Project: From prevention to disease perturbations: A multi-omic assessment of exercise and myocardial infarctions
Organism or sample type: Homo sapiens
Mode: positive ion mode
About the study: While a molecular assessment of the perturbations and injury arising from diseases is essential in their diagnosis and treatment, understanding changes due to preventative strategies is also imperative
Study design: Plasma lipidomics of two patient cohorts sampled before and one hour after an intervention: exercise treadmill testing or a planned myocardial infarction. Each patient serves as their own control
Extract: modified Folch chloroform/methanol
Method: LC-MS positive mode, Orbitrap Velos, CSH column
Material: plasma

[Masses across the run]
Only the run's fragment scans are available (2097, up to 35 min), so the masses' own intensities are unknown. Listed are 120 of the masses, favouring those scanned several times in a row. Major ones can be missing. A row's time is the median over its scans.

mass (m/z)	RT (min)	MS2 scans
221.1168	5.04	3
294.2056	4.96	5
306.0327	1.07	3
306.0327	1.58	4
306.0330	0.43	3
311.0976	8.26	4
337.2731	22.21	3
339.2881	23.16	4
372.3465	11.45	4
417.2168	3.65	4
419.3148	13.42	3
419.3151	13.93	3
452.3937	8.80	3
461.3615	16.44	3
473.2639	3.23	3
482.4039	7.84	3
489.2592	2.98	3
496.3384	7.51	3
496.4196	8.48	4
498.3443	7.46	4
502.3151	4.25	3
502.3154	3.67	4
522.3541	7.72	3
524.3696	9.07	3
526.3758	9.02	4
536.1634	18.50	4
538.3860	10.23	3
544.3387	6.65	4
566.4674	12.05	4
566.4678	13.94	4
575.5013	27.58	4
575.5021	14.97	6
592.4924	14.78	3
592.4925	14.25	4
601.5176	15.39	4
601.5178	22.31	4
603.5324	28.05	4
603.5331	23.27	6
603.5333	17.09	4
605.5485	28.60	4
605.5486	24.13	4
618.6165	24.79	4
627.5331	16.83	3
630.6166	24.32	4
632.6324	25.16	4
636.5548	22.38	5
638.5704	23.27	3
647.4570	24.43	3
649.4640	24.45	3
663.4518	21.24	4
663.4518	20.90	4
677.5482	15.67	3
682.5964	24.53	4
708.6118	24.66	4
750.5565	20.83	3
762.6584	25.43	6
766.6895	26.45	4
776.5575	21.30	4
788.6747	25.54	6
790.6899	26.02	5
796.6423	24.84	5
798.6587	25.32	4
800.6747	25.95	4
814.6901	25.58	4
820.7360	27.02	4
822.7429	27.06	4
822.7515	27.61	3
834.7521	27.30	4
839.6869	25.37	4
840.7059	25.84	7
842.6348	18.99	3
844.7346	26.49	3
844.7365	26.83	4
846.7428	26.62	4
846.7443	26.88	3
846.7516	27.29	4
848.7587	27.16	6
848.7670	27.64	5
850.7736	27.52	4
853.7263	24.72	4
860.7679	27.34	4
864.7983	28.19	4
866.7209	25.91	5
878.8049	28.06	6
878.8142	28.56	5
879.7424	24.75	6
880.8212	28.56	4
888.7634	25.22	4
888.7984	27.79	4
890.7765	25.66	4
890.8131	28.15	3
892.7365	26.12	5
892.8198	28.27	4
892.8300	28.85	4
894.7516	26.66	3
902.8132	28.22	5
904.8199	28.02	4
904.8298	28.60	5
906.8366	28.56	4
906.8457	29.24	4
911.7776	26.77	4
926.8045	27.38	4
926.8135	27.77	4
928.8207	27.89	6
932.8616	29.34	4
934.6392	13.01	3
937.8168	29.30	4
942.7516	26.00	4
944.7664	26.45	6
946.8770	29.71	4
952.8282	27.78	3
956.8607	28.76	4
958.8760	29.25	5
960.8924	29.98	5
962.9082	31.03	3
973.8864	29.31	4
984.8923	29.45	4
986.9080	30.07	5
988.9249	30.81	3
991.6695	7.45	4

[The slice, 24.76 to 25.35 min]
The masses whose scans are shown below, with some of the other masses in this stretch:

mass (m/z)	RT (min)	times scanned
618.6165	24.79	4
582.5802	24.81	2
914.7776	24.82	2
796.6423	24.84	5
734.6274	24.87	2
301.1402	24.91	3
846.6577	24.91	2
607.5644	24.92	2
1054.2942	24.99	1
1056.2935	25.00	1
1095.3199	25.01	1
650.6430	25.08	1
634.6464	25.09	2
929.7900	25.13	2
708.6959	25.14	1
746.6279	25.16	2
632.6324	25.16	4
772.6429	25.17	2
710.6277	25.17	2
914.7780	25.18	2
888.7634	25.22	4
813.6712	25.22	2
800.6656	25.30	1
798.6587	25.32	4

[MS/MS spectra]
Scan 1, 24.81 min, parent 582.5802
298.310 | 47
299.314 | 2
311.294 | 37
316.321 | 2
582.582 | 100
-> The ion is C37H76NO3+.
Peaks: 582.582: C37H76NO3+ (precursor); 316.321: C19H42NO2+; 311.294: C20H39O2+; 298.310: C19H40NO+

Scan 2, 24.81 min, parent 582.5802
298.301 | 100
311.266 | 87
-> The ion is C37H76NO3+. This scan alone may not settle the call. Much of the strong signal is not assigned to this ion.

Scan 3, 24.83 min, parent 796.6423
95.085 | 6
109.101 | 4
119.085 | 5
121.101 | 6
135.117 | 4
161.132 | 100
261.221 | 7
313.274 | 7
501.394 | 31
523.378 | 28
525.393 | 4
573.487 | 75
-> Ion formula probably C50H86NO6+.
Peaks: 573.487: C37H65O4+; 525.393: C34H53O4+; 523.378: C34H51O4+; 501.394: C32H53O4+; 313.274: C19H37O3+; 261.221: C18H29O+; 161.132: C12H17+; 135.117: C10H15+; 121.101: C9H13+; 119.085: C9H11+; 109.101: C8H13+; 95.085: C7H11+

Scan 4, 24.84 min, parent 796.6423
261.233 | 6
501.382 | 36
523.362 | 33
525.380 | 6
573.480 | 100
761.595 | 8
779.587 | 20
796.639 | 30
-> Ion formula probably C50H86NO6+.

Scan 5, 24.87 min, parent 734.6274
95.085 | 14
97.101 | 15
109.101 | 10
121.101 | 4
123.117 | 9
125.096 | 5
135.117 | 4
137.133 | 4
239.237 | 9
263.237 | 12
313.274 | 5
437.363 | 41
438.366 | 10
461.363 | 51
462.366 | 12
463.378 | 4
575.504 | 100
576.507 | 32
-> Lipid: TG 42:3 (C45H80O6, [M+NH4]+). Sum composition; the individual chains are not resolved.
Peaks: 575.504: C37H67O4+ (loss of C8H17NO2); 463.378: C29H51O4+; 461.363: C29H49O4+; 437.363: C27H49O4+; 313.274: C19H37O3+; 263.237: C18H31O+; 239.237: C16H31O+; 137.133: C10H17+; 135.117: C10H15+; 125.096: C8H13O+; 123.117: C9H15+; 121.101: C9H13+; 109.101: C8H13+; 97.101: C7H13+; 95.085: C7H11+

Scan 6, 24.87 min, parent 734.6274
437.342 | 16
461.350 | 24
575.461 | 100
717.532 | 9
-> The ion is C45H84NO6+. This scan alone may not settle the call. Much of the strong signal is not assigned to this ion.

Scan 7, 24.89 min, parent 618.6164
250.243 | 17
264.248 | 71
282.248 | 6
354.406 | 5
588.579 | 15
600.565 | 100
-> The ion is C41H80NO2+. This scan alone may not settle the call. Much of the strong signal is not assigned to this ion.

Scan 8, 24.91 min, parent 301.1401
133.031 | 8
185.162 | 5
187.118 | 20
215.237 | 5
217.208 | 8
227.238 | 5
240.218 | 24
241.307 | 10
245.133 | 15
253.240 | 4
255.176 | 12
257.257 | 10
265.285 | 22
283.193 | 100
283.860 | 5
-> The ion is C16H22NaO4+. This ion alone may not settle the call. Much of the strong signal is not assigned to this ion.

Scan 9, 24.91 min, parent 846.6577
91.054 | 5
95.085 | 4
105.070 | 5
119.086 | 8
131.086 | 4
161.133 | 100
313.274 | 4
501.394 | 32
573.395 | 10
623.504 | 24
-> Ion formula probably C54H88NO6+.
Peaks: 623.504: C41H67O4+; 573.395: C38H53O4+; 501.394: C32H53O4+; 313.274: C19H37O3+; 161.133: C12H17+; 131.086: C10H11+; 119.086: C9H11+; 105.070: C8H9+; 95.085: C7H11+; 91.054: C7H7+

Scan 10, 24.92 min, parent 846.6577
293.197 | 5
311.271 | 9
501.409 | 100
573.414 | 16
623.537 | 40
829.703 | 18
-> Ion formula probably C54H88NO6+.
Peaks: 623.537: C42H71O3+; 573.414: C35H57O6+; 501.409: C36H53O+

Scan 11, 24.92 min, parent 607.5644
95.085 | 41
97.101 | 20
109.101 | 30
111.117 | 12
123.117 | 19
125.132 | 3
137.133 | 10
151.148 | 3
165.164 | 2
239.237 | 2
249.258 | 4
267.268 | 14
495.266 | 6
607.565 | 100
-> The ion is C39H75O4+.
Peaks: 607.565: C39H75O4+ (precursor); 267.268: C18H35O+; 249.258: C18H33+; 239.237: C16H31O+; 165.164: C12H21+; 151.148: C11H19+; 137.133: C10H17+; 125.132: C9H17+; 123.117: C9H15+; 111.117: C8H15+; 109.101: C8H13+; 97.101: C7H13+; 95.085: C7H11+

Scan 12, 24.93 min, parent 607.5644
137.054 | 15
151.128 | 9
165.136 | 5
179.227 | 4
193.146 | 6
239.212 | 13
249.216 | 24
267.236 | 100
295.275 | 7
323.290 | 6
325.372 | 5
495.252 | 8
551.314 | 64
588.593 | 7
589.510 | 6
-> The ion is C39H75O4+. This scan alone may not settle the call. Much of the strong signal is not assigned to this ion.

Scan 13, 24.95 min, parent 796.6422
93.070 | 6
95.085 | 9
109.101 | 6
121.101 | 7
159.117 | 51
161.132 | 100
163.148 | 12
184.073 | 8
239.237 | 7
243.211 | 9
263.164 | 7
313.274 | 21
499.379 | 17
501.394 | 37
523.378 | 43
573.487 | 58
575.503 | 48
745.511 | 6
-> Ion formula probably C50H86NO6+.
Peaks: 575.503: C37H67O4+; 573.487: C37H65O4+; 523.378: C34H51O4+; 501.394: C32H53O4+; 499.379: C32H51O4+; 313.274: C19H37O3+; 263.164: C16H23O3+; 243.211: C18H27+; 239.237: C16H31O+; 163.148: C12H19+; 161.132: C12H17+; 159.117: C12H15+; 121.101: C9H13+; 109.101: C8H13+; 95.085: C7H11+; 93.070: C7H9+

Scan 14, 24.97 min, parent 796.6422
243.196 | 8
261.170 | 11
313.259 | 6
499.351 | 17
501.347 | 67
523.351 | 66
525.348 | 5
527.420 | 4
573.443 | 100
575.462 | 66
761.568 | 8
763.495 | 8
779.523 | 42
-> Ion formula probably C50H86NO6+. This scan alone may not settle the call.

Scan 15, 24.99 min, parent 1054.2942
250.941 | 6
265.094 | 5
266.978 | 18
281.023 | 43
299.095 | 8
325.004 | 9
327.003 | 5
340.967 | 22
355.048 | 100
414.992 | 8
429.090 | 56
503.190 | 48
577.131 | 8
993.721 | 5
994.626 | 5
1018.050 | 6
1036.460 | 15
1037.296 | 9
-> Likely siloxane background ion. This scan alone may not settle the call.

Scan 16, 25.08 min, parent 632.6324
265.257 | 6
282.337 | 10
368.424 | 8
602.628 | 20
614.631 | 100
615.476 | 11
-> Ion formula probably C42H82NO2+.

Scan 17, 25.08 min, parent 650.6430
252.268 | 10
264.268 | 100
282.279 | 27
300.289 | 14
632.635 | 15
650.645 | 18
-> Lipid: Cer 18:1;O2/24:0 (C42H83NO3, [M+H]+). Double-bond positions are not determined.
Peaks: 650.645: C42H84NO3+ (precursor); 632.635: C42H82NO2+ (loss of H2O); 300.289: C18H38NO2+; 282.279: C18H36NO+; 264.268: C18H34N+; 252.268: C17H34N+

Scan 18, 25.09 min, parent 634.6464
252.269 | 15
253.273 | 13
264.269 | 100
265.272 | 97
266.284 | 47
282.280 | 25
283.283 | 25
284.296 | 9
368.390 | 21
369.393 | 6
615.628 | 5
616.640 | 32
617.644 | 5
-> Ion formula probably C42H84NO2+.
Candidates for C42H83NO2 [M+H]+, with the chance of each: N-[(E,2S,3R)-3-hydroxyoctadec-4-en-2-yl]tetracosanamide, CCCCCCCCCCCCCC=CC(O)C(C)NC(=O)CCCCCCCCCCCCCCCCCCCCCCC (12%); CCCCCCCCCCCCCC=CC(O)CCNC(=O)CCCCCCCCCCCCCCCCCCCCCCC (in silico) (5%); CCCCCCCCCCCCCC=CCC(CO)NC(=O)CCCCCCCCCCCCCCCCCCCCCCC (in silico) (3%); not listed (80%)
Peaks: 616.640: C42H82NO+ (loss of H2O); 368.390: C24H50NO+; 284.296: C18H38NO+; 282.280: C18H36NO+; 266.284: C18H36N+; 264.269: C18H34N+; 252.269: C17H34N+

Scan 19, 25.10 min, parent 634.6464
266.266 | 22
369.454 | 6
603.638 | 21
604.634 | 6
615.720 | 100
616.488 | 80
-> Likely inorganic or metal-containing ion. This scan alone may not settle the call.

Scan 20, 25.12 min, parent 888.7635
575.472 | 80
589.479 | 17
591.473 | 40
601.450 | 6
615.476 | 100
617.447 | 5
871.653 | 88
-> The ion is C55H102NO7+. This scan alone may not settle the call. Much of the strong signal is not assigned to this ion.

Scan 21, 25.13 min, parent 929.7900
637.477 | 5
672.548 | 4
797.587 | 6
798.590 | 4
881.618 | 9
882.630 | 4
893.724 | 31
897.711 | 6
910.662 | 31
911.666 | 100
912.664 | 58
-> The ion is C57H105N2O7+. This ion alone may not settle the call.

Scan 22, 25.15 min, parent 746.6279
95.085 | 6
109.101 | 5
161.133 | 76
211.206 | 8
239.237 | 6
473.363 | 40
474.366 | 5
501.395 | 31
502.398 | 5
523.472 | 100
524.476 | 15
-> C46H84NO6+; most likely C46H80O6 as [M+NH4]+. No structure assigned.
Candidates for C46H80O6 [M+NH4]+, with the chance of each: CCCCCCCCCCCCCCCC(=O)OCC(COC(=O)CCCCCCCCCCCCC)OC(=O)C(C)c1ccc(CC(C)C)cc1 (in silico) (15%); CCCCCCCCCCCCCCCC(=O)OCC(COC(=O)C(C)c1ccc(CC(C)C)cc1)OC(=O)CCCCCCCCCCCCC (in silico) (4%); not listed (81%)
Peaks: 523.472: C33H63O4+; 501.395: C32H53O4+; 473.363: C30H49O4+; 239.237: C16H31O+; 211.206: C14H27O+; 161.133: C12H17+; 109.101: C8H13+; 95.085: C7H11+

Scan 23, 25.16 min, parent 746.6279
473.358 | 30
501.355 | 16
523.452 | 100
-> The ion is C46H84NO6+. This scan alone may not settle the call. Much of the strong signal is not assigned to this ion.

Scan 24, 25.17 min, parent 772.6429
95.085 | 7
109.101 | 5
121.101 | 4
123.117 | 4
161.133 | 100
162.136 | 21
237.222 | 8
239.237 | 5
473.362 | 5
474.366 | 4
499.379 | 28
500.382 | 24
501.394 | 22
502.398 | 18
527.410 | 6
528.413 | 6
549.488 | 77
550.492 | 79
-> Ion formula probably C48H86NO6+.
Peaks: 549.488: C35H65O4+; 527.410: C34H55O4+; 501.394: C32H53O4+; 499.379: C32H51O4+; 473.362: C30H49O4+; 239.237: C16H31O+; 237.222: C16H29O+; 161.133: C12H17+; 123.117: C9H15+; 121.101: C9H13+; 109.101: C8H13+; 95.085: C7H11+

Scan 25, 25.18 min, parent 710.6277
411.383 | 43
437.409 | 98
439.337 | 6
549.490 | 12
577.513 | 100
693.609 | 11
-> Ion formula probably C43H84NO6+.

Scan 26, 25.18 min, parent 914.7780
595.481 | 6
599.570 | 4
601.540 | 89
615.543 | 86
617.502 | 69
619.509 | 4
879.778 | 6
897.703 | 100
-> The ion is C57H104NO7+. This scan alone may not settle the call.
Peaks: 617.502: C38H67NO5+•; 601.540: C36H73O6+

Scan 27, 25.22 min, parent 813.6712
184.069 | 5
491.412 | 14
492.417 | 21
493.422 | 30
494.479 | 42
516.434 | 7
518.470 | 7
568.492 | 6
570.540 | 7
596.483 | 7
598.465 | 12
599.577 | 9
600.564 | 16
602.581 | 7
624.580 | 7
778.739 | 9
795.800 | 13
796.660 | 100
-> Ion formula probably C50H89N2O6+. This ion alone may not settle the call.

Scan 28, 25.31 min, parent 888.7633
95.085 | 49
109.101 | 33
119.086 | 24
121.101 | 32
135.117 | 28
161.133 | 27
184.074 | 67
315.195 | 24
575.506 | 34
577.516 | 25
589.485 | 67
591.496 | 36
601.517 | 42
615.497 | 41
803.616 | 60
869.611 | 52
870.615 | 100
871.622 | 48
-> Low-mass fragments fit 161.133 C12H17+, 135.117 C10H15+, 121.101 C9H13+, 119.086 C9H11+, 109.101 C8H13+, 95.085 C7H11+.

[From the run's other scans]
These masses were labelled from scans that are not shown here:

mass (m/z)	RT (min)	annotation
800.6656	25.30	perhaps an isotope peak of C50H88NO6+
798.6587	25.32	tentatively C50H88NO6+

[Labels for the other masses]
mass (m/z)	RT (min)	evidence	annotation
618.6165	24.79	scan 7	probably C41H80NO2+ (the spectrum may be mixed)
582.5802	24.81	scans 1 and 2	C37H76NO3+
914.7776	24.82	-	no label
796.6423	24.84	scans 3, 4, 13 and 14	tentatively C50H86NO6+
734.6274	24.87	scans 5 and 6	TG 42:3, C45H80O6 [M+NH4]+
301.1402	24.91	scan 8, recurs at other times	probably C16H22NaO4+ (the spectrum may be mixed) (perhaps background, or a peak's tail)
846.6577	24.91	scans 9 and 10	tentatively C54H88NO6+
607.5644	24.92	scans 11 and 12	C39H75O4+
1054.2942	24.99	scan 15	probably a siloxane background ion
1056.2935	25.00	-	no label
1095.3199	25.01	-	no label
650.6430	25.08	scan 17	Cer 18:1;O2/24:0, C42H83NO3 [M+H]+
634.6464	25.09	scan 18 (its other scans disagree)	tentatively C42H84NO2+
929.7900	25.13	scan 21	probably C57H105N2O7+
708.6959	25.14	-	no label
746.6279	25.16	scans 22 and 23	probably C46H80O6 [M+NH4]+
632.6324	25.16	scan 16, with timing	probably [M+H-H2O]+ of the molecule that gives 650.6430 (Cer 18:1;O2/24:0)
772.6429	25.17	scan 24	tentatively C48H86NO6+
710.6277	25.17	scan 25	tentatively C43H84NO6+
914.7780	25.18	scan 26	probably C57H104NO7+
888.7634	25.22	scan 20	probably C55H102NO7+ (the spectrum may be mixed)
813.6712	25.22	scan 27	tentatively C50H89N2O6+

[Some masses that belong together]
- At 25.08 min, 2 masses probably come from one molecule, Cer 18:1;O2/24:0 (C42H83NO3): 650.6430 [M+H]+ and 632.6324 [M+H-H2O]+.